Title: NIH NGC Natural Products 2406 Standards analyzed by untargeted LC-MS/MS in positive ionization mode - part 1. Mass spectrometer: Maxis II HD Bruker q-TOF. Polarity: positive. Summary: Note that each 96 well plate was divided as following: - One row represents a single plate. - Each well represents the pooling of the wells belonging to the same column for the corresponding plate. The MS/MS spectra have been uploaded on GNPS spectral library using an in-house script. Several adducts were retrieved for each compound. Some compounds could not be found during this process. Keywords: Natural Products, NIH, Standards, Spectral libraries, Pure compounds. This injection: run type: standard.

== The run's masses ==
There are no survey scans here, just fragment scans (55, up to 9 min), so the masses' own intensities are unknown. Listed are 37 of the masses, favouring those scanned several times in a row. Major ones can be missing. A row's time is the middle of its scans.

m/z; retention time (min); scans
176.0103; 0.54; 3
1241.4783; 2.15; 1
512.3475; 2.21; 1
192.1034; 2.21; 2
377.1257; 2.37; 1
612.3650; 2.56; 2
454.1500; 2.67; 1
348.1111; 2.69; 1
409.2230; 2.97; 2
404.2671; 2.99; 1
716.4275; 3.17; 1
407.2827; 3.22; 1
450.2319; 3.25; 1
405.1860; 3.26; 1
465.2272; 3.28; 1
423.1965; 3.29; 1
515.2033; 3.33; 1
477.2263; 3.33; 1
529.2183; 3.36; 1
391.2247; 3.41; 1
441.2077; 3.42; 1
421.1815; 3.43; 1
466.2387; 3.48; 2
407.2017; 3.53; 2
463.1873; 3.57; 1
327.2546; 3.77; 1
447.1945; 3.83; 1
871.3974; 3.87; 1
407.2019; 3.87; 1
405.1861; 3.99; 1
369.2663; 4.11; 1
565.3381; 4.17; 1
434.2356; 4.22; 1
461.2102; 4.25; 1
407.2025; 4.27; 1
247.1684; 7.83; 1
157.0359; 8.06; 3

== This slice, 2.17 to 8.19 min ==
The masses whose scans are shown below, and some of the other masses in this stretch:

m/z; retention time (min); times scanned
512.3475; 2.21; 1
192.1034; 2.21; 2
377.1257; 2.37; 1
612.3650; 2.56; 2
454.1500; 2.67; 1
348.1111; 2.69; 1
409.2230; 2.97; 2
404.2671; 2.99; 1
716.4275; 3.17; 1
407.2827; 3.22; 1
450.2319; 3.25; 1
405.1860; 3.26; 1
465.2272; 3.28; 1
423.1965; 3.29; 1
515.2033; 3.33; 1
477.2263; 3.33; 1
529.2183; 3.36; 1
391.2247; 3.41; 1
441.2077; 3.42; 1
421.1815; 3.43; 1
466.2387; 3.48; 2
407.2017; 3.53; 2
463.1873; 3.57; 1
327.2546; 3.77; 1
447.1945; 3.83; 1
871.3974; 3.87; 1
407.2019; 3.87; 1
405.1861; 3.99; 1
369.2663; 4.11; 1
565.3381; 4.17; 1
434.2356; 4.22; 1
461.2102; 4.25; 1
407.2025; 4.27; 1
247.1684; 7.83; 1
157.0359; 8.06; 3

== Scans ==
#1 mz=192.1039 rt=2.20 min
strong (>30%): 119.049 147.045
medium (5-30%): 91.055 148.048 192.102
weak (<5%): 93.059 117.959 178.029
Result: Tentative composition C11H14NO2+. (p = 0.85).
Fragment ions:
- 192.102 precursor
- 147.045 C9H7O2+ (loss of C2H7N)
- 119.049 C8H7O+ (loss of C3H7NO)
- 91.055 C7H7+ (loss of C4H7NO2)

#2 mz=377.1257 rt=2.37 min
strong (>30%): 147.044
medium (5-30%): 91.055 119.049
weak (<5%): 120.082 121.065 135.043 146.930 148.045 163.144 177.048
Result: Tentative composition C19H21O8+. (p = 0.59).
Fragment ions:
- 147.044 C9H7O2+
- 119.049 C8H7O+
- 91.055 C7H7+

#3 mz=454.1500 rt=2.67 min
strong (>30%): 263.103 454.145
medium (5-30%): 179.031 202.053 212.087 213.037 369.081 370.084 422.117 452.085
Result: Tentative composition C24H24NO8+. This ion alone may not settle the call. (p = 0.70).
Fragment ions:
- 454.145 precursor
- 213.037 C9H9O6+
- 202.053 C4H12NO8+

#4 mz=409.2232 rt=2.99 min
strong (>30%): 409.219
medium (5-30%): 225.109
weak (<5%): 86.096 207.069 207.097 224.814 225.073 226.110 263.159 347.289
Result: Tentatively CC(O)CC1CCC(C(C)C(=O)OC(C)CC2CCC(C(C)C(=O)O)O2)O1 or a related isomer (C20H34O7, [M+Na]+). (p = 0.68). Class: Carboxylic acids and derivatives.
Fragment ions:
- 409.219 precursor
- 225.109 C10H18NaO4+ (loss of C10H16O3)
- 207.097 C10H16NaO3+
Structure candidates for C20H34O7 [M+Na]+, most likely first:
- CC(O)CC1CCC(C(C)C(=O)OC(C)CC2CCC(C(C)C(=O)O)O2)O1 (0.41)
- something else (0.59)

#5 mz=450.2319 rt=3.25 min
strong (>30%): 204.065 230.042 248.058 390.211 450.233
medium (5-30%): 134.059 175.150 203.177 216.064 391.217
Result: Tentative composition C27H32NO5+. This scan alone may not settle the call. (p = 0.65).
Fragment ions:
- 450.233 precursor
- 248.058 C12H10NO5+
- 216.064 C12H10NO3+
- 204.065 C11H10NO3+
- 203.177 C15H23+
- 175.150 C13H19+
- 134.059 C8H8NO+

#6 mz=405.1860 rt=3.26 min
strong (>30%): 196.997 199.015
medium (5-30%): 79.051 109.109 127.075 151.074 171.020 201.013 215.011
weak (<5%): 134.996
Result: Ion C23H30ClO4+, likely [M+H]+ of C23H29ClO4; structure open. (p = 0.81).
Fragment ions:
- 199.015 C9H8ClO3+
- 171.020 C8H8ClO2+
- 151.074 C9H11O2+
- 127.075 C7H11O2+
Structure candidates, most likely first:
- ascochlorin, CC(C=CC1(C)C(C)CCC(=O)C1C)=CCc1c(O)c(Cl)c(C)c(C=O)c1O as [M+H]+ (0.24)
- Ascofuranol, CC(=CCc1c(O)c(Cl)c(C)c(C=O)c1O)CCC=C(C)C1CC(O)C(C)(C)O1 as [M+H-H2O]+ (0.04)
- something else (0.72)

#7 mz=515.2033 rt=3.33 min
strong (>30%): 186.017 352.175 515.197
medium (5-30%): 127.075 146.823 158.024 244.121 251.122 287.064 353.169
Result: Tentatively CCC(=NC(=O)c1cccc(NC=O)c1O)C(=O)OC(C)C(OC(=O)C(C)CC)C(CC)C(=O)O (C24H32N2O9, [M+Na]+). (p = 0.60). Class: Benzene and substituted derivatives.
Fragment ions:
- 515.197 precursor
- 127.075 C7H11O2+
Structure candidates for C24H32N2O9 [M+Na]+, most likely first:
- CCC(=NC(=O)c1cccc(NC=O)c1O)C(=O)OC(C)C(OC(=O)C(C)CC)C(CC)C(=O)O (0.60)
- Antimycin A5b, CCC1C(=O)OC(C)C(NC(=O)c2cccc(NC=O)c2O)C(=O)OC(C)C1OC(=O)CC(C)C (0.06)
- CCC(C)C(=O)OC1C(C)OC(=O)C(NC(=O)c2cccc(NC=O)c2O)C(C)OC(=O)C1CC (0.05)
- something else (0.29)

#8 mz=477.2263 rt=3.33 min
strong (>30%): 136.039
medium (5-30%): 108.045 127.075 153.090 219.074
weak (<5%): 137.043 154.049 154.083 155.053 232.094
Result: Tentative composition C24H33N2O8+. (p = 0.51).
Fragment ions:
- 154.049 C7H8NO3+
- 153.090 C9H13O2+
- 136.039 C7H6NO2+
- 127.075 C7H11O2+
- 108.045 C6H6NO+

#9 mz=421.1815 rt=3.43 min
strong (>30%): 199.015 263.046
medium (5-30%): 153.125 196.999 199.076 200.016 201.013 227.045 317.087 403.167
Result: Ion C23H30ClO5+, likely [M+H]+ of C23H29ClO5; structure open. (p = 0.81).
Fragment ions:
- 403.167 C23H28ClO4+ (loss of H2O)
- 263.046 C14H12ClO3+ (loss of C9H18O2)
- 227.045 C11H12ClO3+ (loss of C12H18O2)
- 201.013 C12H6ClO+
- 199.076 C13H11O2+
- 199.015 C9H8ClO3+
- 196.999 C9H6ClO3+
Structure candidates for C23H29ClO5 [M+H]+, most likely first:
- Ascofuranone, CC(=CCc1c(O)c(Cl)c(C)c(C=O)c1O)CCC=C(C)C1CC(=O)C(C)(C)O1 (0.37)
- C=C(C=CC1(C)C(C)CCC(=O)C1C)C(O)Cc1c(O)c(Cl)c(C)c(C=O)c1O (0.13)
- 8'-Hydroxyascochlorin, CC(C=CC1(C)C(C)C(=O)CC(O)C1C)=CCc1c(O)c(Cl)c(C)c(C=O)c1O (0.08)
- something else (0.42)

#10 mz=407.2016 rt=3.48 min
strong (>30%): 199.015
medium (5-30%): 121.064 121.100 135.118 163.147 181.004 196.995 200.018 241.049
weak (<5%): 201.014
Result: Ion C23H32ClO4+, likely [M+H]+ of C23H31ClO4; structure open. (p = 0.77).
Fragment ions:
- 199.015 C9H8ClO3+
- 181.004 C9H6ClO2+
- 163.147 C12H19+
- 135.118 C10H15+
- 121.100 C9H13+
- 121.064 C8H9O+
Structure candidates for C23H31ClO4 [M+H]+, most likely first:
- CC(C=CC1(C)C(C)CCC(O)C1C)=CCc1c(O)c(Cl)c(C)c(C=O)c1O (0.07)
- LL-Z1272alpha epoxide, CC(=CCc1c(O)c(Cl)c(C)c(C=O)c1O)CCC=C(C)CCC1OC1(C)C (0.05)
- Ilicicolinal E, CC(C)=CCC=C(C)C1CCC(C)(O)C1Cc1c(O)c(Cl)c(C)c(C=O)c1O (0.05)
- C=C1CCC(O)C(C)(C)C1CCC(C)=CCc1c(O)c(Cl)c(C)c(C=O)c1O (0.05)
- CC(=CCc1c(O)c(Cl)c(C)c(C=O)c1O)CCC1(C)CCC(C)C(=O)C1C (0.04)
- something else (0.74)

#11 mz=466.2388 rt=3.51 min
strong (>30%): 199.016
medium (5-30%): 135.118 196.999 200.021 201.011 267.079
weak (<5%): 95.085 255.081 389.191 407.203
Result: Ion C25H37ClNO5+, likely [M+NH4]+ of C25H33ClO5; structure open. (p = 0.89).
Fragment ions:
- 389.191 C23H30ClO3+ (loss of C2H7NO2)
- 267.079 C14H16ClO3+ (loss of C11H21NO2)
- 201.011 C12H6ClO+
- 196.999 C9H6ClO3+
- 135.118 C10H15+
Structure candidates for C25H33ClO5 [M+NH4]+, most likely first:
- CC(=O)Oc1c(Cl)c(C)c(C=O)c(O)c1CC=C(C)CCC1(C)C(C)CCC(=O)C1C (0.47)
- CC(=O)OC1CCC(C)C(C)(C=CC(C)=CCc2c(O)c(Cl)c(C)c(C=O)c2O)C1C (in silico) (0.06)
- something else (0.47)

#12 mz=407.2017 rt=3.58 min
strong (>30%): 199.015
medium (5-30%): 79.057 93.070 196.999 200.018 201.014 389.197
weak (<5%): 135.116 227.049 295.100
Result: Ion C23H32ClO4+, likely [M+H]+ of C23H31ClO4; structure open. (p = 0.78).
Fragment ions:
- 227.049 C11H12ClO3+ (loss of C12H20O)
- 199.015 C9H8ClO3+
- 196.999 C9H6ClO3+
- 135.116 C10H15+
- 93.070 C7H9+
Structure candidates for C23H31ClO4 [M+H]+, most likely first:
- CC(C=CC1(C)C(C)CCC(O)C1C)=CCc1c(O)c(Cl)c(C)c(C=O)c1O (0.07)
- LL-Z1272alpha epoxide, CC(=CCc1c(O)c(Cl)c(C)c(C=O)c1O)CCC=C(C)CCC1OC1(C)C (0.05)
- Ilicicolinal E, CC(C)=CCC=C(C)C1CCC(C)(O)C1Cc1c(O)c(Cl)c(C)c(C=O)c1O (0.05)
- C=C1CCC(O)C(C)(C)C1CCC(C)=CCc1c(O)c(Cl)c(C)c(C=O)c1O (0.05)
- CC(=CCc1c(O)c(Cl)c(C)c(C=O)c1O)CCC1(C)CCC(C)C(=O)C1C (0.04)
- something else (0.74)

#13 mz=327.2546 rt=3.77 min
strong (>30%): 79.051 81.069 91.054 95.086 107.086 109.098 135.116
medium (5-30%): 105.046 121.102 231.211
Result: Ion C19H35O4+, likely [M+H]+ of C19H34O4; structure open. (p = 0.79).
Fragment ions:
- 231.211 C17H27+
- 135.116 C10H15+ (loss of C9H20O4)
- 121.102 C9H13+
- 107.086 C8H11+
- 95.086 C7H11+
- 91.054 C7H7+
- 81.069 C6H9+

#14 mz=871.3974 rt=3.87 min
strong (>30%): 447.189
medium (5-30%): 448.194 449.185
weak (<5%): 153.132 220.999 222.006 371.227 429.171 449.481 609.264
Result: Tentative composition C46H66Cl2NaO10+. (p = 0.79)

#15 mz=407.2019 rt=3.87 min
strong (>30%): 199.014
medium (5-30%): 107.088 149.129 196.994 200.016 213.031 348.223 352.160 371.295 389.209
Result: Tentative composition C23H32ClO4+. (p = 0.72).
Fragment ions:
- 213.031 C10H10ClO3+ (loss of C13H22O)
- 199.014 C9H8ClO3+
Structure candidates for C23H31ClO4 [M+H]+, most likely first:
- C=C1CCC(O)C(C)(C)C1CCC(C)=CCc1c(O)c(Cl)c(C)c(C=O)c1O (0.11)
- Ilicicolin C, CC(=CCc1c(O)c(Cl)c(C)c(C=O)c1O)CCC1(C)C(C)CCC(=O)C1C (0.05)
- C=C(C)C(O)CCC(C)=CCCC(C)=CCc1c(O)c(Cl)c(C)c(C=O)c1O (0.04)
- LL-Z1272alpha epoxide, CC(=CCc1c(O)c(Cl)c(C)c(C=O)c1O)CCC=C(C)CCC1OC1(C)C (0.03)
- something else (0.77)

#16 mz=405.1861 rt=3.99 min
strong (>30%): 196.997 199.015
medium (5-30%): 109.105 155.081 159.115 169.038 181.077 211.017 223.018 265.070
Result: Tentative composition C23H30ClO4+. (p = 0.59).
Fragment ions:
- 223.018 C11H8ClO3+ (loss of C12H22O)
- 199.015 C9H8ClO3+
- 181.077 C11H14Cl+
- 159.115 C12H15+
Structure candidates for C23H29ClO4 [M+H]+, most likely first:
- ascochlorin, CC(C=CC1(C)C(C)CCC(=O)C1C)=CCc1c(O)c(Cl)c(C)c(C=O)c1O (0.24)
- something else (0.76)

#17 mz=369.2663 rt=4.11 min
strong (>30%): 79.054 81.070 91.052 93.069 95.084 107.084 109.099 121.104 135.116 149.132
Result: Ion C21H37O5+, likely [M+H]+ of C21H36O5; structure open. (p = 0.73).
Fragment ions:
- 149.132 C11H17+
- 135.116 C10H15+
- 107.084 C8H11+
- 95.084 C7H11+
- 93.069 C7H9+
- 91.052 C7H7+
- 81.070 C6H9+
- 79.054 C6H7+
Structure candidates for C21H36O5 [M+H]+, most likely first:
- 1,4r-diacetoxy-2r-hydroxy-n-heptadec-16-yne, C#CCCCCCCCCCCCC(CC(O)COC(C)=O)OC(C)=O (0.13)
- something else (0.87)

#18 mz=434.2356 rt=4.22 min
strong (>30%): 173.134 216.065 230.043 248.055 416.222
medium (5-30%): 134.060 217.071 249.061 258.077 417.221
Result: Ion C27H32NO4+, likely [M+H]+ of C27H31NO4; structure open. (p = 0.86).
Fragment ions:
- 416.222 C27H30NO3+ (loss of H2O)
- 258.077 C14H12NO4+ (loss of C13H20)
- 230.043 C12H8NO4+
- 216.065 C12H10NO3+
- 173.134 C13H17+
- 134.060 C8H8NO+
Structure candidates for C27H31NO4 [M+H]+, most likely first:
- Ilicicolin H, CC=CC1C(C(=O)c2c(O)ncc(-c3ccc(O)cc3)c2O)C=C(C)C2CCC(C)CC21 (0.50)
- CC1CCC2C(C=CC(C)C2(C)C=CC(=O)c2c(O)c(-c3ccc(O)cc3)c[nH]c2=O)C1 (0.08)
- something else (0.42)

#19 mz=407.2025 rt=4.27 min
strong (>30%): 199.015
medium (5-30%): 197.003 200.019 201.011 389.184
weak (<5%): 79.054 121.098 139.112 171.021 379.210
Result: Tentative composition C23H32ClO4+. This ion alone may not settle the call. (p = 0.80).
Fragment ions:
- 389.184 C23H30ClO3+ (loss of H2O)
- 201.011 C12H6ClO+
- 199.015 C9H8ClO3+
- 171.021 C8H8ClO2+
- 139.112 C9H15O+

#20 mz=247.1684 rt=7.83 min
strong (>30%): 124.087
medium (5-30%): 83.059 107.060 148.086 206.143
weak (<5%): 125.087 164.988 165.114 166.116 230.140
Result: Tentative composition C12H19N6+. (p = 0.74).
Fragment ions:
- 230.140 C12H16N5+ (loss of NH3)
- 148.086 C8H10N3+ (loss of C4H9N3)
- 124.087 C6H10N3+ (loss of C6H9N3)
- 107.060 C6H7N2+ (loss of C6H12N4)
- 83.059 C4H7N2+ (loss of C8H12N4)

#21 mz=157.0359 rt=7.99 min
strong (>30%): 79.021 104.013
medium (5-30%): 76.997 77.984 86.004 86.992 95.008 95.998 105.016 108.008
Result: Tentative composition C4H13O2S2+. This scan alone may not settle the call. (p = 0.77).
Fragment ions:
- 79.021 C2H7OS+ (loss of C2H6OS)

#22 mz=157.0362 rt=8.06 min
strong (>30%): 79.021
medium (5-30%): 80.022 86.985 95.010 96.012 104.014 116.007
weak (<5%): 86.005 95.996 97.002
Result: Tentative composition C4H13O2S2+. This scan alone may not settle the call. (p = 0.89).
Fragment ions:
- 79.021 C2H7OS+ (loss of C2H6OS)

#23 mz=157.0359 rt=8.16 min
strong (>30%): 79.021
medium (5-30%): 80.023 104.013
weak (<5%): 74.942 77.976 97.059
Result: Tentative composition C4H13O2S2+. This scan alone may not settle the call. (p = 0.68).
Fragment ions:
- 79.021 C2H7OS+ (loss of C2H6OS)

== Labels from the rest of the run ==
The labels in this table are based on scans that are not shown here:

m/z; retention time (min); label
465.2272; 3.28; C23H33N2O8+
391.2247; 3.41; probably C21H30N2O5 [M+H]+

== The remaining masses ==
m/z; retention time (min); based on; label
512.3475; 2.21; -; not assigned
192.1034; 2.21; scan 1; tentatively C11H14NO2+
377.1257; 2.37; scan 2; tentatively C19H21O8+
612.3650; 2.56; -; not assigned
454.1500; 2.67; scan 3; tentatively C24H24NO8+
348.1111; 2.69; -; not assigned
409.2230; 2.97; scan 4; tentatively CC(O)CC1CCC(C(C)C(=O)OC(C)CC2CCC(C(C)C(=O)O)O2)O1 or an isomer, C20H34O7 [M+Na]+
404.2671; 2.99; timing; probably [M+NH4]+ of the molecule that gives 409.2230 (C20H34O7)
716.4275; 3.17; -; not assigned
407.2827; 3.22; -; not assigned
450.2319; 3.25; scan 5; tentatively C27H32NO5+
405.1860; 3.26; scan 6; probably C23H29ClO4 [M+H]+
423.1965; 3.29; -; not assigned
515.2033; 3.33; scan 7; tentatively CCC(=NC(=O)c1cccc(NC=O)c1O)C(=O)OC(C)C(OC(=O)C(C)CC)C(CC)C(=O)O, C24H32N2O9 [M+Na]+
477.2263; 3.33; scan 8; tentatively C24H33N2O8+
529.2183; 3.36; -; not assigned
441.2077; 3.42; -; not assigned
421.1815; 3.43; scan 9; probably C23H29ClO5 [M+H]+
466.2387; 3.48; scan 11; probably C25H33ClO5 [M+NH4]+
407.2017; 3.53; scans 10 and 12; probably C23H31ClO4 [M+H]+
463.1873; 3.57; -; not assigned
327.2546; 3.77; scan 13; probably C19H34O4 [M+H]+
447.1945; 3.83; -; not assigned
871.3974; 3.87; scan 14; tentatively C46H66Cl2NaO10+
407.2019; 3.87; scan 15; tentatively C23H32ClO4+
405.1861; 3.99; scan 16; tentatively C23H30ClO4+
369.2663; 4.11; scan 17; probably C21H36O5 [M+H]+
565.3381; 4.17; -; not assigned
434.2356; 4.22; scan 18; probably C27H31NO4 [M+H]+
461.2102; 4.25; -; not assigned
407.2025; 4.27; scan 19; tentatively C23H32ClO4+
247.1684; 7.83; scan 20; tentatively C12H19N6+
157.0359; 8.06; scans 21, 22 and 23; tentatively C4H13O2S2+

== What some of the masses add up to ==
- At 2.97 min, 2 masses probably come from one molecule, tentatively CC(O)CC1CCC(C(C)C(=O)OC(C)CC2CCC(C(C)C(=O)O)O2)O1 or an isomer (C20H34O7): 409.2230 [M+Na]+ and 404.2671 [M+NH4]+.